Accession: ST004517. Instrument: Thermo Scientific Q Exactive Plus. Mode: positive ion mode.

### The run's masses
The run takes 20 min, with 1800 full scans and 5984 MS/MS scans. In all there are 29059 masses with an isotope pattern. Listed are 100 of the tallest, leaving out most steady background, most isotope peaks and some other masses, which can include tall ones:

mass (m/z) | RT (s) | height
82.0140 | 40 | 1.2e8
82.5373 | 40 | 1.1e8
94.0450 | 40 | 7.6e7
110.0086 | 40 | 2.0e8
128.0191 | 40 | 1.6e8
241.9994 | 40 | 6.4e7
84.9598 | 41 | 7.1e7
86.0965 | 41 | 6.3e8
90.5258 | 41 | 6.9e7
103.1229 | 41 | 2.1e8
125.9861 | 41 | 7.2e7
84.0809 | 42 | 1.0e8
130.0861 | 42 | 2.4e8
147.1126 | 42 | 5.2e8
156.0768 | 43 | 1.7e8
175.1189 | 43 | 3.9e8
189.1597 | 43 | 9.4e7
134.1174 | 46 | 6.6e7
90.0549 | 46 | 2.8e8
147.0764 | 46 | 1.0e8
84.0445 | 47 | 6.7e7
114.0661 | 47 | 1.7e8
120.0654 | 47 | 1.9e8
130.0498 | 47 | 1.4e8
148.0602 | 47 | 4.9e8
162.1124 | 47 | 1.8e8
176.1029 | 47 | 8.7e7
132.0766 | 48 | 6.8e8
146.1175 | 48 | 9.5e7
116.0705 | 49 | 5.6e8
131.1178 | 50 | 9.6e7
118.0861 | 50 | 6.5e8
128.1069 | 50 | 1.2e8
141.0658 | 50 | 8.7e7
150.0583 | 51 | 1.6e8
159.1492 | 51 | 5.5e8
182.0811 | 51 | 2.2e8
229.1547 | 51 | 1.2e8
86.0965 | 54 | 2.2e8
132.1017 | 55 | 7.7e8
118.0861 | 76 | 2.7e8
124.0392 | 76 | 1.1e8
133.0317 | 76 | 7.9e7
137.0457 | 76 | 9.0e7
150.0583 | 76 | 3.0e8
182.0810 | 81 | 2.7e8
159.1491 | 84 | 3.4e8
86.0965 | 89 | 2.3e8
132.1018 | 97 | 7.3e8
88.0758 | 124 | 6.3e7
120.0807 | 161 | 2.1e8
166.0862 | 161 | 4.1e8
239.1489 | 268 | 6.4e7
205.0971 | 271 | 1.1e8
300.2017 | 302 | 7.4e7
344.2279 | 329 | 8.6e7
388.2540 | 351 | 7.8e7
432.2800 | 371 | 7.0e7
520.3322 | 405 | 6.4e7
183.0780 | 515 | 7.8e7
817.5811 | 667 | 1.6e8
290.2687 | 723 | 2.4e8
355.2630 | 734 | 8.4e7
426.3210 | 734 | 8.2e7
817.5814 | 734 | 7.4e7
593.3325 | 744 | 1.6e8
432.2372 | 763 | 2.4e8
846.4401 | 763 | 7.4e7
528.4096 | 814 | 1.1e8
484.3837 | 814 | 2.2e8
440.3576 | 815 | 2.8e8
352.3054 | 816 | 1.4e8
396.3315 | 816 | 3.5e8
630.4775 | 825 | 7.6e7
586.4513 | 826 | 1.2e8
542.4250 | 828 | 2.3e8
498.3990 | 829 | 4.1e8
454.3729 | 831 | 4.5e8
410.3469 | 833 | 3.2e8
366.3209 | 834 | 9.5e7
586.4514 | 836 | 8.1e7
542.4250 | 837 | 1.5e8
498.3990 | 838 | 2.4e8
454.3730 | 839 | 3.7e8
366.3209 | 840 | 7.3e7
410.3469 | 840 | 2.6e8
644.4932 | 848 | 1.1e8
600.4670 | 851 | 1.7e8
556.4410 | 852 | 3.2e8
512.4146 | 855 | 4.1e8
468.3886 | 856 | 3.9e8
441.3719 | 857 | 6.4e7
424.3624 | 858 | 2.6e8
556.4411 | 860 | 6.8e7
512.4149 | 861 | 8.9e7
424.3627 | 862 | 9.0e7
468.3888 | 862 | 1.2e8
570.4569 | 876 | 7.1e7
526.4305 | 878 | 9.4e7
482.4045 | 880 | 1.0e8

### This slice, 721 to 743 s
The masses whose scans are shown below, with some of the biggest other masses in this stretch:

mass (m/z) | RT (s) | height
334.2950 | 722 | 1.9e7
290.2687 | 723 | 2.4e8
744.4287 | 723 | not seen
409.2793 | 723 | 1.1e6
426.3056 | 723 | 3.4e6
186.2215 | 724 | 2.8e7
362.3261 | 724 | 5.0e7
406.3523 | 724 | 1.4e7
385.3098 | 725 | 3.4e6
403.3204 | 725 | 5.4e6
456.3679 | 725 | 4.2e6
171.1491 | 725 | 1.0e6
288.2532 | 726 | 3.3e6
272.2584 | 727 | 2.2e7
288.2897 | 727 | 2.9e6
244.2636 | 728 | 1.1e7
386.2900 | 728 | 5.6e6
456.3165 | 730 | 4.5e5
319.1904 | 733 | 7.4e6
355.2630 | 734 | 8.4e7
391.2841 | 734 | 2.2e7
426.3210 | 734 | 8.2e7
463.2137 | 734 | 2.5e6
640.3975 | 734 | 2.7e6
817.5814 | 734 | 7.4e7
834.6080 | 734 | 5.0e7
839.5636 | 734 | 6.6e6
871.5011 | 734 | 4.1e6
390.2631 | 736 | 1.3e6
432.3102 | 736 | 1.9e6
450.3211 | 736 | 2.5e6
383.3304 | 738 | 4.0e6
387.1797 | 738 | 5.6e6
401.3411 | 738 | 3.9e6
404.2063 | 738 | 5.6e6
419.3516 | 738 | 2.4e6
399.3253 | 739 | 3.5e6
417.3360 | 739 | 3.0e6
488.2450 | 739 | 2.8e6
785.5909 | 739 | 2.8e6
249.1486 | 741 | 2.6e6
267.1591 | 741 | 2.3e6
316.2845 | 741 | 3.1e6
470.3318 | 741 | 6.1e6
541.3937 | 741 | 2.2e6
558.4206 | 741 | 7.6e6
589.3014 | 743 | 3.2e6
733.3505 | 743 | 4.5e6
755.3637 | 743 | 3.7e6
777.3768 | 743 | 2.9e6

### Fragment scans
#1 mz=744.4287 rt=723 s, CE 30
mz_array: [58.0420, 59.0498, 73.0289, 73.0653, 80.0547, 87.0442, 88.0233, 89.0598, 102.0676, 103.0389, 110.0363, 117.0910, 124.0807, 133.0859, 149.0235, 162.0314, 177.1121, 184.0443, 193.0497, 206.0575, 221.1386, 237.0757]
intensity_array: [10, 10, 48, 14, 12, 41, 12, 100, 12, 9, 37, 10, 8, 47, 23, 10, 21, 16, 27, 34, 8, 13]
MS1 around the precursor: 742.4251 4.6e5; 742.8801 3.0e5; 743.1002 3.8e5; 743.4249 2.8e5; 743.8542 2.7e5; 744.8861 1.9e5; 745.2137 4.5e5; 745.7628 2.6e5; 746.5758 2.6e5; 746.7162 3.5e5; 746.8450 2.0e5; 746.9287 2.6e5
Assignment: Candidate ion formulas, none certain: C34H67NO14P+ 0.15. Small ions: 117.0910 C6H13O2+, 103.0389 C4H7O3+, 89.0598 C4H9O2+, 87.0442 C4H7O2+, 73.0653 C4H9O+, 73.0289 C3H5O2+, 59.0498 C3H7O+.

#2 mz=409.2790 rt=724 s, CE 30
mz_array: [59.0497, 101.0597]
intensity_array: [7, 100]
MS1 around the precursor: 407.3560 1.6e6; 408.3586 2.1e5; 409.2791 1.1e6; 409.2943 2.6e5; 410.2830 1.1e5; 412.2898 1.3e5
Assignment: Likely formula C20H40O8 ([M+H]+, ion C20H41O8+). Estimated probability 0.79.
Peaks: 59.0497 C3H7O+ | 101.0597 C5H9O2+

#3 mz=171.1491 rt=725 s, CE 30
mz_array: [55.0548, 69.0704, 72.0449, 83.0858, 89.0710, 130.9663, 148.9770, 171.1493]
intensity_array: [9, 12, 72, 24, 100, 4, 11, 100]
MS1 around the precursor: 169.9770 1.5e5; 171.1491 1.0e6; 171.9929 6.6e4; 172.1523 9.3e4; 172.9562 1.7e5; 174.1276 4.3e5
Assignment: Likely formula C9H18N2O ([M+H]+, ion C9H19N2O+). Estimated probability 0.89.
Peaks: 55.0548 C4H7+ | 69.0704 C5H9+ | 72.0449 C3H6NO+ loss of C6H13N | 83.0858 C6H11+ loss of C3H8N2O | 89.0710 C3H9N2O+ loss of C6H10 | 171.1493 C9H19N2O+ precursor
Chance of each structure for C9H18N2O [M+H]+: 3-Cyclohexyl-1,1-dimethylurea, CN(C)C(=O)NC1CCCCC1 28% | something else 72%

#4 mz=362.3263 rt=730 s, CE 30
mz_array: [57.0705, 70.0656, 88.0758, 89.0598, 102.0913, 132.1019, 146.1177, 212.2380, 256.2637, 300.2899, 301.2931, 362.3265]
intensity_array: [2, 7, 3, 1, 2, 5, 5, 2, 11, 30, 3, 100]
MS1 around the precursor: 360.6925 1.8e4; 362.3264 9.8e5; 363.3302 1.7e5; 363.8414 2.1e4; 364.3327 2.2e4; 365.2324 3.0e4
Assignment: Ion formula C20H44NO4+; adduct and structure open. Estimated probability 1.00.
Peaks: 57.0705 C4H9+ | 70.0656 C4H8N+ | 88.0758 C4H10NO+ | 102.0913 C5H12NO+ | 132.1019 C6H14NO2+ | 146.1177 C7H16NO2+ | 212.2380 C14H30N+ | 256.2637 C16H34NO+ | 300.2899 C18H38NO2+ loss of C2H6O2 | 362.3265 C20H44NO4+ precursor

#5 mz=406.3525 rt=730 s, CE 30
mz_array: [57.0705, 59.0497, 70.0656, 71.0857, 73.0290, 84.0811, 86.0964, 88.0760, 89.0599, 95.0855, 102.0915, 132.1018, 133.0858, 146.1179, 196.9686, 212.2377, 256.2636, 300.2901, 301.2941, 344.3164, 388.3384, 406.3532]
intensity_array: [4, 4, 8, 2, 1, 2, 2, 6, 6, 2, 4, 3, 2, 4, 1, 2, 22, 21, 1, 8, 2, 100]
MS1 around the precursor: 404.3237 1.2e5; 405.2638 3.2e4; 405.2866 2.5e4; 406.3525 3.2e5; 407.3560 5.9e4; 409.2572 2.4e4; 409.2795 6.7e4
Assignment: Ion formula C22H48NO5+; adduct and structure open. Estimated probability 0.99.
Peaks: 57.0705 C4H9+ | 59.0497 C3H7O+ | 70.0656 C4H8N+ | 71.0857 C5H11+ | 73.0290 C3H5O2+ | 84.0811 C5H10N+ | 86.0964 C5H12N+ | 88.0760 C4H10NO+ | 95.0855 C7H11+ | 102.0915 C5H12NO+ | 132.1018 C6H14NO2+ | 146.1179 C7H16NO2+ | 212.2377 C14H30N+ | 256.2636 C16H34NO+ | 300.2901 C18H38NO2+ | 344.3164 C20H42NO3+ loss of C2H6O2 | 406.3532 C22H48NO5+ precursor

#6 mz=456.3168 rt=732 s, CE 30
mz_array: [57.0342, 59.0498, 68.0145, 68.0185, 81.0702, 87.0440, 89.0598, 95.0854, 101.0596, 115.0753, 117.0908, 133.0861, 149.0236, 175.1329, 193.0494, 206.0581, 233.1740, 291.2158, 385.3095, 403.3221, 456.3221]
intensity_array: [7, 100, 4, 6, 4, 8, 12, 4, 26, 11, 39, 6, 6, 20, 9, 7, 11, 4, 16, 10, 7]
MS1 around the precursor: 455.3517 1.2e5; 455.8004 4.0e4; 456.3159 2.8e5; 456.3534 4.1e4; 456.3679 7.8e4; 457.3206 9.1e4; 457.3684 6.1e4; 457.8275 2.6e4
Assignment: Candidate ion formulas, none certain: C21H46NO9+ 0.62. If right, neutral C21H42O9, [M+NH4]+. Assuming C21H46NO9+: fragments: 291.2158 C15H31O5+, 233.1740 C12H25O4+, 193.0494 C10H9O4+, 175.1329 C9H19O3+, 149.0236 C8H5O3+, 117.0908 C6H13O2+, 115.0753 C6H11O2+, 101.0596 C5H9O2+, 95.0854 C7H11+, 89.0598 C4H9O2+, 87.0440 C4H7O2+, 81.0702 C6H9+, 59.0498 C3H7O+, 57.0342 C3H5O+.

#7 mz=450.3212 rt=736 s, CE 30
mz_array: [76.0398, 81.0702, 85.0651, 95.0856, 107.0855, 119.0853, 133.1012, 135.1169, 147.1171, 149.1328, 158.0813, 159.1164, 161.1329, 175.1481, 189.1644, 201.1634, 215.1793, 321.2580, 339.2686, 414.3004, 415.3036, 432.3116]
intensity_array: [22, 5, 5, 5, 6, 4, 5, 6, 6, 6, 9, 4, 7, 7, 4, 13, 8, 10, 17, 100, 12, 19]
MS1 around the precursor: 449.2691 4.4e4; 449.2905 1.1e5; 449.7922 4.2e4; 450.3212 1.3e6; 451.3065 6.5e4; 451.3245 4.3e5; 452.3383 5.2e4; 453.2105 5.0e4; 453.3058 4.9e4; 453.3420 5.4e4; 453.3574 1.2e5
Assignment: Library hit: Glycoursodeoxycholic acid; C26H43NO5; [M+H]+; C1CC(C(C)CCC(=O)NCC(=O)O)C2(C)CCC3C(C(O)CC4CC(O)CCC43C)C12. Alternative with the same formula: glycodeoxycholic acid (CC(CCC(=O)NCC(=O)O)C1CCC2C3CCC4CC(O)CCC4(C)C3CC(O)C12C).
Peaks: 76.0398 C2H6NO2+ | 81.0702 C6H9+ | 85.0651 C5H9O+ | 95.0856 C7H11+ | 107.0855 C8H11+ | 119.0853 C9H11+ | 135.1169 C10H15+ | 147.1171 C11H15+ | 149.1328 C11H17+ | 158.0813 C7H12NO3+ | 159.1164 C12H15+ | 161.1329 C12H17+ | 175.1481 C13H19+ | 189.1644 C14H21+ | 201.1634 C15H21+ | 215.1793 C16H23+ | 321.2580 C24H33+ | 339.2686 C24H35O+ | 414.3004 C26H40NO3+ loss of 2 H2O | 432.3116 C26H42NO4+ loss of H2O

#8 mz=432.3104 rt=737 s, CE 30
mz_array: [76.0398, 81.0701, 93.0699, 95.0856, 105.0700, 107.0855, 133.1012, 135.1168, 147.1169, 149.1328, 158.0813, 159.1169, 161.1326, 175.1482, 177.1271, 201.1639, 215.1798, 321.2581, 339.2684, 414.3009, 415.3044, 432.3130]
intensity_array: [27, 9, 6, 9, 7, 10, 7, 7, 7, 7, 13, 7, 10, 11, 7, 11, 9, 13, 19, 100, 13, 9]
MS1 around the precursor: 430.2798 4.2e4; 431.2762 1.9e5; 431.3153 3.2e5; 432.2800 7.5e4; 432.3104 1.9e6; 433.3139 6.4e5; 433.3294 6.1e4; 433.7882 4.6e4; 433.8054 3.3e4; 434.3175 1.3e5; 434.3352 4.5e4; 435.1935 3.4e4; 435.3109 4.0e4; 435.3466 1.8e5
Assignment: Comes out with scan 7, and the two masses fit one molecule, C26H43NO5, as [M+H]+ there and [M+H-H2O]+ here. The ion is then C26H42NO4+.
Peaks: 76.0398 C2H6NO2+ | 81.0701 C6H9+ | 93.0699 C7H9+ | 95.0856 C7H11+ | 105.0700 C8H9+ | 107.0855 C8H11+ | 135.1168 C10H15+ | 147.1169 C11H15+ | 149.1328 C11H17+ | 158.0813 C7H12NO3+ | 159.1169 C12H15+ | 161.1326 C12H17+ | 175.1482 C13H19+ | 177.1271 C12H17O+ | 201.1639 C15H21+ | 215.1798 C16H23+ | 321.2581 C24H33+ | 339.2684 C24H35O+ loss of C2H7NO3 | 414.3009 C26H40NO3+ loss of H2O | 432.3130 C26H42NO4+ precursor

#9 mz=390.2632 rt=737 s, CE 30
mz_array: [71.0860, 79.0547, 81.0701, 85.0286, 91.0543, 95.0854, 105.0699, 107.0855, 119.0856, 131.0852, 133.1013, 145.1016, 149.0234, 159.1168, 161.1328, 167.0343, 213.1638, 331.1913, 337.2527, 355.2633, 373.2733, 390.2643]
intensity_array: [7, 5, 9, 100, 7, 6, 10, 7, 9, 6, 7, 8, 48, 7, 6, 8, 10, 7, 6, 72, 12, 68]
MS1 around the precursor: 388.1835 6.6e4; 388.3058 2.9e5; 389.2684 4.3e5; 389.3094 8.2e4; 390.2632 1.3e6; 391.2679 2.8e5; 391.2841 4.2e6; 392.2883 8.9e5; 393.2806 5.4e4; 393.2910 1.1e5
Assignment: Ion formula C23H36NO4+; adduct and structure open. Estimated probability 0.99.
Peaks: 71.0860 C5H11+ | 79.0547 C6H7+ | 81.0701 C6H9+ | 85.0286 C4H5O2+ | 91.0543 C7H7+ | 95.0854 C7H11+ | 105.0699 C8H9+ | 107.0855 C8H11+ | 119.0856 C9H11+ | 131.0852 C10H11+ | 145.1016 C11H13+ | 149.0234 C8H5O3+ | 159.1168 C12H15+ | 161.1328 C12H17+ | 167.0343 C8H7O4+ | 213.1638 C16H21+ | 331.1913 C20H27O4+ loss of C3H9N | 390.2643 C23H36NO4+ precursor

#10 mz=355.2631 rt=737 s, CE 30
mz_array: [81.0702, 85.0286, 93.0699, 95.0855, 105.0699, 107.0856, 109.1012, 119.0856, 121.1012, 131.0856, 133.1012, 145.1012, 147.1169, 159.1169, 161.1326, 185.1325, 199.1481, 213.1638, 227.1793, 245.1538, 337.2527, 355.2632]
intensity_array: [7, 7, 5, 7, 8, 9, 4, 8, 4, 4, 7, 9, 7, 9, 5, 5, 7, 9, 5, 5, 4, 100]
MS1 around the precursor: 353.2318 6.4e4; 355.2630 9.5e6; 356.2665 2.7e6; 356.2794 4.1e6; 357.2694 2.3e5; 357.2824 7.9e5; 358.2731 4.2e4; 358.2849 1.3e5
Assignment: Ion formula C24H35O2+; adduct and structure open. Estimated probability 1.00.
Peaks: 81.0702 C6H9+ | 85.0286 C4H5O2+ | 93.0699 C7H9+ | 95.0855 C7H11+ | 105.0699 C8H9+ | 107.0856 C8H11+ | 109.1012 C8H13+ | 119.0856 C9H11+ | 121.1012 C9H13+ | 131.0856 C10H11+ | 145.1012 C11H13+ | 147.1169 C11H15+ | 159.1169 C12H15+ | 161.1326 C12H17+ | 185.1325 C14H17+ | 199.1481 C15H19+ | 213.1638 C16H21+ | 227.1793 C17H23+ | 245.1538 C16H21O2+ | 337.2527 C24H33O+ loss of H2O | 355.2632 C24H35O2+ precursor

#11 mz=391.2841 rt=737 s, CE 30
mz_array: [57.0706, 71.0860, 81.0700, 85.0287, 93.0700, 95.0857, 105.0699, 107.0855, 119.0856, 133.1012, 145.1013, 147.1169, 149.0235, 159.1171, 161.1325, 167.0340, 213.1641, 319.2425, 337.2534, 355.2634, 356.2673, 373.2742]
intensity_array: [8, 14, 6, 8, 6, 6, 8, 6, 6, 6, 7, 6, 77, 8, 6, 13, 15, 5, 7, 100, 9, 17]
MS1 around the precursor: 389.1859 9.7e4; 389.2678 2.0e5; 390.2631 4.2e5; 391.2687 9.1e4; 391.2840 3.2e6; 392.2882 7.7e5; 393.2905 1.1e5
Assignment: [M+H]+ of C24H38O4; probably 12-Ketolithocholic acid, CC(CCC(=O)O)C1CCC2C3CCC4CC(O)CCC4(C)C3CC(=O)C12C or a near isomer. Estimated probability 0.75.
Peaks: 57.0706 C4H9+ | 71.0860 C5H11+ | 81.0700 C6H9+ | 85.0287 C4H5O2+ | 93.0700 C7H9+ | 95.0857 C7H11+ | 105.0699 C8H9+ | 107.0855 C8H11+ | 119.0856 C9H11+ | 145.1013 C11H13+ | 147.1169 C11H15+ | 149.0235 C8H5O3+ | 159.1171 C12H15+ | 161.1325 C12H17+ | 167.0340 C8H7O4+ | 213.1641 C16H21+ | 319.2425 C24H31+ | 337.2534 C24H33O+ loss of 3 H2O | 355.2634 C24H35O2+ loss of 2 H2O | 373.2742 C24H37O3+ loss of H2O
Chance of each structure for C24H38O4 [M+H]+: 12-Ketolithocholic acid, CC(CCC(=O)O)C1CCC2C3CCC4CC(O)CCC4(C)C3CC(=O)C12C 19% | 3beta-Hydroxy-11-oxo-5beta-cholan-24-oic Acid, CC(CCC(=O)O)C1CCC2C3CCC4CC(O)CCC4(C)C3C(=O)CC12C 12% | 3alpha,7beta-Dihydroxy-5beta-chol-22-en-24-oic Acid, CC(C=CC(=O)O)C1CCC2C3C(O)CC4CC(O)CCC4(C)C3CCC12C 6% | 7beta-Hydroxy-12-oxo-5beta-cholan-24-oic Acid, CC(CCC(=O)O)C1CCC2C3C(O)CC4CCCCC4(C)C3CC(=O)C12C 5% | something else 58%

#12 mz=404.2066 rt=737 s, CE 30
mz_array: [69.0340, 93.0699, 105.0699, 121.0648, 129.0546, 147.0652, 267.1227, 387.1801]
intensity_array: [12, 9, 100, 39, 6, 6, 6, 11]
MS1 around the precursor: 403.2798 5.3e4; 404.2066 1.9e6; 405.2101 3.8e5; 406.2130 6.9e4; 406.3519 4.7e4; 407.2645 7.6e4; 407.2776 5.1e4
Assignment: Likely formula C22H26O6 ([M+NH4]+, ion C22H30NO6+). Estimated probability 0.97.
Peaks: 69.0340 C4H5O+ | 93.0699 C7H9+ | 105.0699 C8H9+ | 121.0648 C8H9O+ | 129.0546 C6H9O3+ | 147.0652 C6H11O4+ | 267.1227 C14H19O5+ | 387.1801 C22H27O6+ loss of NH3
Chance of each structure for C22H26O6 [M+NH4]+: Cc1ccc(C2OC3COC(c4ccc(C)cc4)OC3C(C(O)CO)O2)cc1 47% | Cc1ccc(C2OCC(C(O)C(O)C3COC(c4ccc(C)cc4)O3)O2)cc1 9% | Cc1ccccc1C1OC2COC(c3ccccc3C)OC2C(C(O)CO)O1 4% | Cc1ccc(C2OCC(C3OC(c4ccc(C)cc4)OC3C(O)CO)O2)cc1 3% | something else 37%

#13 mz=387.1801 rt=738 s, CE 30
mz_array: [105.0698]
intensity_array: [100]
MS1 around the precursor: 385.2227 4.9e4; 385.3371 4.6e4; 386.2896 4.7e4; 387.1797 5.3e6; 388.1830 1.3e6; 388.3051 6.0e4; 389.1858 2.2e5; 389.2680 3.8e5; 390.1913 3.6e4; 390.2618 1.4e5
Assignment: Comes out with scan 12, and together they fit one molecule, C22H26O6, as [M+NH4]+ there and [M+H]+ here. So this ion is probably C22H27O6+.
Peaks: 105.0698 C8H9+

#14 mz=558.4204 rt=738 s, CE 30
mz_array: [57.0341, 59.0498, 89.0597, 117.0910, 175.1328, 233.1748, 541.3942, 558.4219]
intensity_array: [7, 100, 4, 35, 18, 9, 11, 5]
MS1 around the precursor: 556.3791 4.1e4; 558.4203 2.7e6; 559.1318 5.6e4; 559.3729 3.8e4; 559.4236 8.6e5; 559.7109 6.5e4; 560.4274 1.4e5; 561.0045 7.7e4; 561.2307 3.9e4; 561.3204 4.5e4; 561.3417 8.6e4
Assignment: [M+NH4]+ of C27H56O10: PPG (9), CC(O)COC(C)COC(C)COC(C)COC(C)COC(C)COC(C)COC(C)COC(C)CO. Estimated probability 0.95.
Peaks: 57.0341 C3H5O+ | 59.0498 C3H7O+ | 89.0597 C4H9O2+ from *COC(C)CO | 117.0910 C6H13O2+ | 175.1328 C9H19O3+ | 233.1748 C12H25O4+ | 541.3942 C27H57O10+ loss of NH3 | 558.4219 C27H60NO10+ precursor
Chance of each structure for C27H56O10 [M+NH4]+: PPG (9), CC(O)COC(C)COC(C)COC(C)COC(C)COC(C)COC(C)COC(C)COC(C)CO 95% | something else 5%

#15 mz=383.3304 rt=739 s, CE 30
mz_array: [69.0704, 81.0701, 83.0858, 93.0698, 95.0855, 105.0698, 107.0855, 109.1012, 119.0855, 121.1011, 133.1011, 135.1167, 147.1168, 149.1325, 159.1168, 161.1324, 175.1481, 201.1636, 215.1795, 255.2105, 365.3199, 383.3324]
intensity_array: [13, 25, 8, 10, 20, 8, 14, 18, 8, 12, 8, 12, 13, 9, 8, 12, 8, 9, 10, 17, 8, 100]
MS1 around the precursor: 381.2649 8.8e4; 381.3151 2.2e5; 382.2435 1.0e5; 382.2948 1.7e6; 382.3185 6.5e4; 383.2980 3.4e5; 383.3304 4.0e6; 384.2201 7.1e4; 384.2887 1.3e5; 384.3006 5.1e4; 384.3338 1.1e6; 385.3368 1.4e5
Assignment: Ion formula C27H43O+; adduct and structure open. Estimated probability 0.99. Likely class: Steroids and steroid derivatives.
Peaks: 69.0704 C5H9+ | 81.0701 C6H9+ | 83.0858 C6H11+ | 93.0698 C7H9+ | 95.0855 C7H11+ | 105.0698 C8H9+ | 107.0855 C8H11+ | 109.1012 C8H13+ | 119.0855 C9H11+ | 121.1011 C9H13+ | 135.1167 C10H15+ | 147.1168 C11H15+ | 149.1325 C11H17+ | 159.1168 C12H15+ | 161.1324 C12H17+ | 175.1481 C13H19+ | 201.1636 C15H21+ | 215.1795 C16H23+ | 255.2105 C19H27+ | 365.3199 C27H41+ loss of H2O | 383.3324 C27H43O+ precursor

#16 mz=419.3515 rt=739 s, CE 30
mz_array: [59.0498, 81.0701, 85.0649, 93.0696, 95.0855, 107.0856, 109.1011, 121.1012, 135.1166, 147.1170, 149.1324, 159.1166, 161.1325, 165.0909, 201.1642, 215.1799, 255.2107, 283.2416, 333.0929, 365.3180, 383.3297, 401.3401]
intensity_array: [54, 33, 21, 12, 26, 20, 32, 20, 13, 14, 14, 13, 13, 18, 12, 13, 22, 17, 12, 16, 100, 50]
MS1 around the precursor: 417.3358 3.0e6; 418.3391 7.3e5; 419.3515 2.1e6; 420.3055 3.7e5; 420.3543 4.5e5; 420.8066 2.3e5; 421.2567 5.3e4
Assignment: Level 3: related to the [M+H]+ ion of Panaxadiol, CC1(C)CCCC(C)(C2CCC3(C)C2C(O)CC2C4(C)CCC(O)C(C)(C)C4CCC23C)O1, with -C3H6 (-42.0470 Da). That gives C27H46O3 ([M+H]+). The link is tentative.
Peaks: 81.0701 C6H9+ | 85.0649 C5H9O+ | 93.0696 C7H9+ | 95.0855 C7H11+ | 107.0856 C8H11+ | 109.1011 C8H13+ | 121.1012 C9H13+ | 135.1166 C10H15+ | 147.1170 C11H15+ | 149.1324 C11H17+ | 159.1166 C12H15+ | 161.1325 C12H17+ | 201.1642 C15H21+ | 215.1799 C16H23+ | 383.3297 C27H43O+ loss of 2 H2O | 401.3401 C27H45O2+ loss of H2O

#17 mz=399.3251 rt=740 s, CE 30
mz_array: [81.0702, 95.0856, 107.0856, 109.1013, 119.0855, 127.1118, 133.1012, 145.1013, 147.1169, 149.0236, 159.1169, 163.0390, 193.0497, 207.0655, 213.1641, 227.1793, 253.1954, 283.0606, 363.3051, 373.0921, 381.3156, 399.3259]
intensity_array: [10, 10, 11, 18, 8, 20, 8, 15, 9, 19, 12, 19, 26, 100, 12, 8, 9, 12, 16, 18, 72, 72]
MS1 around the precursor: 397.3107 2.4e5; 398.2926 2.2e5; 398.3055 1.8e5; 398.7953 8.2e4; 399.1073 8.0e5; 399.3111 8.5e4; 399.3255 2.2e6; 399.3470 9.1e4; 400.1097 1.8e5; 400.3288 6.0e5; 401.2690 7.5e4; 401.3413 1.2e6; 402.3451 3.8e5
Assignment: Best ion formula, uncertain: C27H43O2+. Estimated probability 0.70.
Peaks: 81.0702 C6H9+ | 95.0856 C7H11+ | 107.0856 C8H11+ | 109.1013 C8H13+ | 119.0855 C9H11+ | 127.1118 C8H15O+ | 145.1013 C11H13+ | 147.1169 C11H15+ | 159.1169 C12H15+ | 213.1641 C16H21+ | 227.1793 C17H23+ | 253.1954 C19H25+ | 363.3051 C27H39+ loss of 2 H2O | 381.3156 C27H41O+ loss of H2O | 399.3259 C27H43O2+ precursor

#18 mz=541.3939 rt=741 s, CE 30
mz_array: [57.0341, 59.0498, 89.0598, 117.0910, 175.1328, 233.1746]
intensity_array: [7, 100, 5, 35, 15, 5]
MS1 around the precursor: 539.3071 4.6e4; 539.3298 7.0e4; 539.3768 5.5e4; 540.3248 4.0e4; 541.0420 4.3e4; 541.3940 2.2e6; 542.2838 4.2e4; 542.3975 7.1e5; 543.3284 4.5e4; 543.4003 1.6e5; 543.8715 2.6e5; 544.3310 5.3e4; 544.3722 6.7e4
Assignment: Elutes with scan 14, and together they fit one molecule, C27H56O10, as [M+NH4]+ there and [M+H]+ here. [M+H]+ of PPG (9) (C27H56O10); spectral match. CC(O)COC(C)COC(C)COC(C)COC(C)COC(C)COC(C)COC(C)COC(C)CO.
Peaks: 57.0341 C3H5O+ | 59.0498 C3H7O+ | 117.0910 C6H13O2+ | 175.1328 C9H19O3+ | 233.1746 C12H25O4+

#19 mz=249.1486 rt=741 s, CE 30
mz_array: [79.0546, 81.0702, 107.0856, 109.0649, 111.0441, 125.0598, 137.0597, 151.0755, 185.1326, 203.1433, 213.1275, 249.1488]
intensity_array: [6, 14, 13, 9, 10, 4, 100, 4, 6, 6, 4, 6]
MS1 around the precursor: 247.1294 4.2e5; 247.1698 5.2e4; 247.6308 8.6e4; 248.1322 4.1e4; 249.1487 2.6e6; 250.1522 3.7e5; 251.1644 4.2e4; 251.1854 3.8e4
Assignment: Ion formula C15H21O3+; adduct and structure open. Estimated probability 1.00.
Peaks: 79.0546 C6H7+ | 81.0702 C6H9+ | 107.0856 C8H11+ | 109.0649 C7H9O+ | 111.0441 C6H7O2+ | 125.0598 C7H9O2+ | 137.0597 C8H9O2+ | 151.0755 C9H11O2+ loss of C6H10O | 185.1326 C14H17+ loss of CH2O2 + H2O | 203.1433 C14H19O+ loss of CH2O2 | 213.1275 C15H17O+ loss of 2 H2O | 249.1488 C15H21O3+ precursor

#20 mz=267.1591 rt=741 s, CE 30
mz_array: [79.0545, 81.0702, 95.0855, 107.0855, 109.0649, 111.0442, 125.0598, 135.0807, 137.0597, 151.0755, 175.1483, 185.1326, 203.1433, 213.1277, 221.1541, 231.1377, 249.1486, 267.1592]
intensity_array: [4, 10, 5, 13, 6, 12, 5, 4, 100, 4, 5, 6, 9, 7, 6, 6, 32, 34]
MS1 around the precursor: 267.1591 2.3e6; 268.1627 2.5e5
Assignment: Ion formula C15H23O4+; adduct and structure open. Estimated probability 1.00.
Peaks: 79.0545 C6H7+ | 81.0702 C6H9+ | 95.0855 C7H11+ | 107.0855 C8H11+ | 109.0649 C7H9O+ | 111.0442 C6H7O2+ | 125.0598 C7H9O2+ | 135.0807 C9H11O+ | 137.0597 C8H9O2+ | 151.0755 C9H11O2+ | 175.1483 C13H19+ loss of C2H4O4 | 185.1326 C14H17+ | 203.1433 C14H19O+ loss of CH2O2 + H2O | 213.1277 C15H17O+ loss of 3 H2O | 221.1541 C14H21O2+ loss of CH2O2 | 231.1377 C15H19O2+ loss of 2 H2O | 249.1486 C15H21O3+ loss of H2O | 267.1592 C15H23O4+ precursor

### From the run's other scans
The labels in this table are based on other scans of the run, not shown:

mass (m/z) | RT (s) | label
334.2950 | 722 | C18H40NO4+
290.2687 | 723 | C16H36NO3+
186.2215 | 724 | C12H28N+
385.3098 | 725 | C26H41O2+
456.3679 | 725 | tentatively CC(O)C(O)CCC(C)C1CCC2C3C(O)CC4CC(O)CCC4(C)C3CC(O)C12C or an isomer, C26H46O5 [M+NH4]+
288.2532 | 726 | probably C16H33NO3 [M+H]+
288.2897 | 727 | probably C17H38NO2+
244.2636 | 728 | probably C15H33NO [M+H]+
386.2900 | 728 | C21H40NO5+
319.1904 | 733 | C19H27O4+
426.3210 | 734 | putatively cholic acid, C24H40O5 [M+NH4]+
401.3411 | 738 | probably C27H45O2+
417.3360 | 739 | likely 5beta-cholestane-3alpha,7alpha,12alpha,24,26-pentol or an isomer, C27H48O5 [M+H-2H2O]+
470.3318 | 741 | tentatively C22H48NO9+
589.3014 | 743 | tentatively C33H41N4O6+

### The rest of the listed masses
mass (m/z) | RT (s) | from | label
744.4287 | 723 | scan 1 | unknown
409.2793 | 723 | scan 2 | probably C20H40O8 [M+H]+
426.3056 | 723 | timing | probably [M+NH4]+ of the molecule that gives 409.2793 (C20H40O8)
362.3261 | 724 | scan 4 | C20H44NO4+
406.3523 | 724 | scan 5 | C22H48NO5+
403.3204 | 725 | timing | probably [M+H-2H2O]+ of the molecule that gives 456.3679 (C26H46O5)
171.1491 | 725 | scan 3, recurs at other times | probably C9H18N2O [M+H]+ (perhaps background, or a peak's tail)
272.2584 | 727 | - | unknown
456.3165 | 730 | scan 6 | unknown
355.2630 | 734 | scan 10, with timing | probably [M+H-2H2O]+ of the molecule that gives 391.2841 (likely 12-Ketolithocholic acid or an isomer)
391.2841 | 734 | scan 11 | likely 12-Ketolithocholic acid or an isomer, C24H38O4 [M+H]+
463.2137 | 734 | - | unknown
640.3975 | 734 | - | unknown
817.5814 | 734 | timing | probably [2M+H]+ of the molecule that gives 426.3210 (putatively cholic acid)
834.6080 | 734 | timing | probably [2M+NH4]+ of the molecule that gives 426.3210 (putatively cholic acid)
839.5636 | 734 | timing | probably [2M+Na]+ of the molecule that gives 426.3210 (putatively cholic acid)
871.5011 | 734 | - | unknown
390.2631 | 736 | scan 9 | C23H36NO4+
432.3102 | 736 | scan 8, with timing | probably [M+H-H2O]+ of the molecule that gives 450.3211 (putatively Glycoursodeoxycholic acid or an isomer)
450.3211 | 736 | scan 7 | putatively Glycoursodeoxycholic acid or an isomer, C26H43NO5 [M+H]+
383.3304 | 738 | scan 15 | C27H43O+
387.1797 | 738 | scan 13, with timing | probably [M+H]+ of the molecule that gives 404.2063 (C22H26O6)
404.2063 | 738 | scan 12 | probably C22H26O6 [M+NH4]+
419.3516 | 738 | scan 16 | probably C27H46O3 [M+H]+
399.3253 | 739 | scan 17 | tentatively C27H43O2+
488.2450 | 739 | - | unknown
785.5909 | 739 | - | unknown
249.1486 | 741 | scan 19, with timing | C15H21O3+, probably an in-source fragment of the molecule that gives 267.1591 (C15H23O4+)
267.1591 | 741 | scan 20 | C15H23O4+
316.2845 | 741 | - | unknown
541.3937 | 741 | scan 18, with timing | probably [M+H]+ of the molecule that gives 558.4206 (PPG (9)), usually a lab contaminant
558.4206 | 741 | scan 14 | PPG (9), C27H56O10 [M+NH4]+, usually a lab contaminant
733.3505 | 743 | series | likely an ethoxylated polymer, one of a series 44.026 Da apart in neutral mass
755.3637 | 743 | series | likely an ethoxylated polymer, one of a series 44.026 Da apart in neutral mass
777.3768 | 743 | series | likely an ethoxylated polymer, one of a series 44.026 Da apart in neutral mass

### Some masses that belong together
- At 723 s, 2 masses probably come from one molecule, C20H40O8: 409.2793 [M+H]+ and 426.3056 [M+NH4]+.
- At 725 s, 2 masses probably come from one molecule, tentatively CC(O)C(O)CCC(C)C1CCC2C3C(O)CC4CC(O)CCC4(C)C3CC(O)C12C or an isomer (C26H46O5): 456.3679 [M+NH4]+ and 403.3204 [M+H-2H2O]+.
- At 734 s, 2 masses probably come from one molecule, likely 12-Ketolithocholic acid or an isomer (C24H38O4): 391.2841 [M+H]+ and 355.2630 [M+H-2H2O]+.
- At 734 s, 4 masses probably come from one molecule, putatively cholic acid (C24H40O5): 426.3210 [M+NH4]+, 817.5814 [2M+H]+, 839.5636 [2M+Na]+ and 834.6080 [2M+NH4]+.
- At 736 s, 2 masses probably come from one molecule, putatively Glycoursodeoxycholic acid or an isomer (C26H43NO5): 450.3211 [M+H]+ and 432.3102 [M+H-H2O]+.
- At 738 s, 2 masses probably come from one molecule, C22H26O6: 404.2063 [M+NH4]+ and 387.1797 [M+H]+.
- At 741 s, 2 masses probably come from one molecule, PPG (9) (C27H56O10), usually a lab contaminant: 558.4206 [M+NH4]+ and 541.3937 [M+H]+.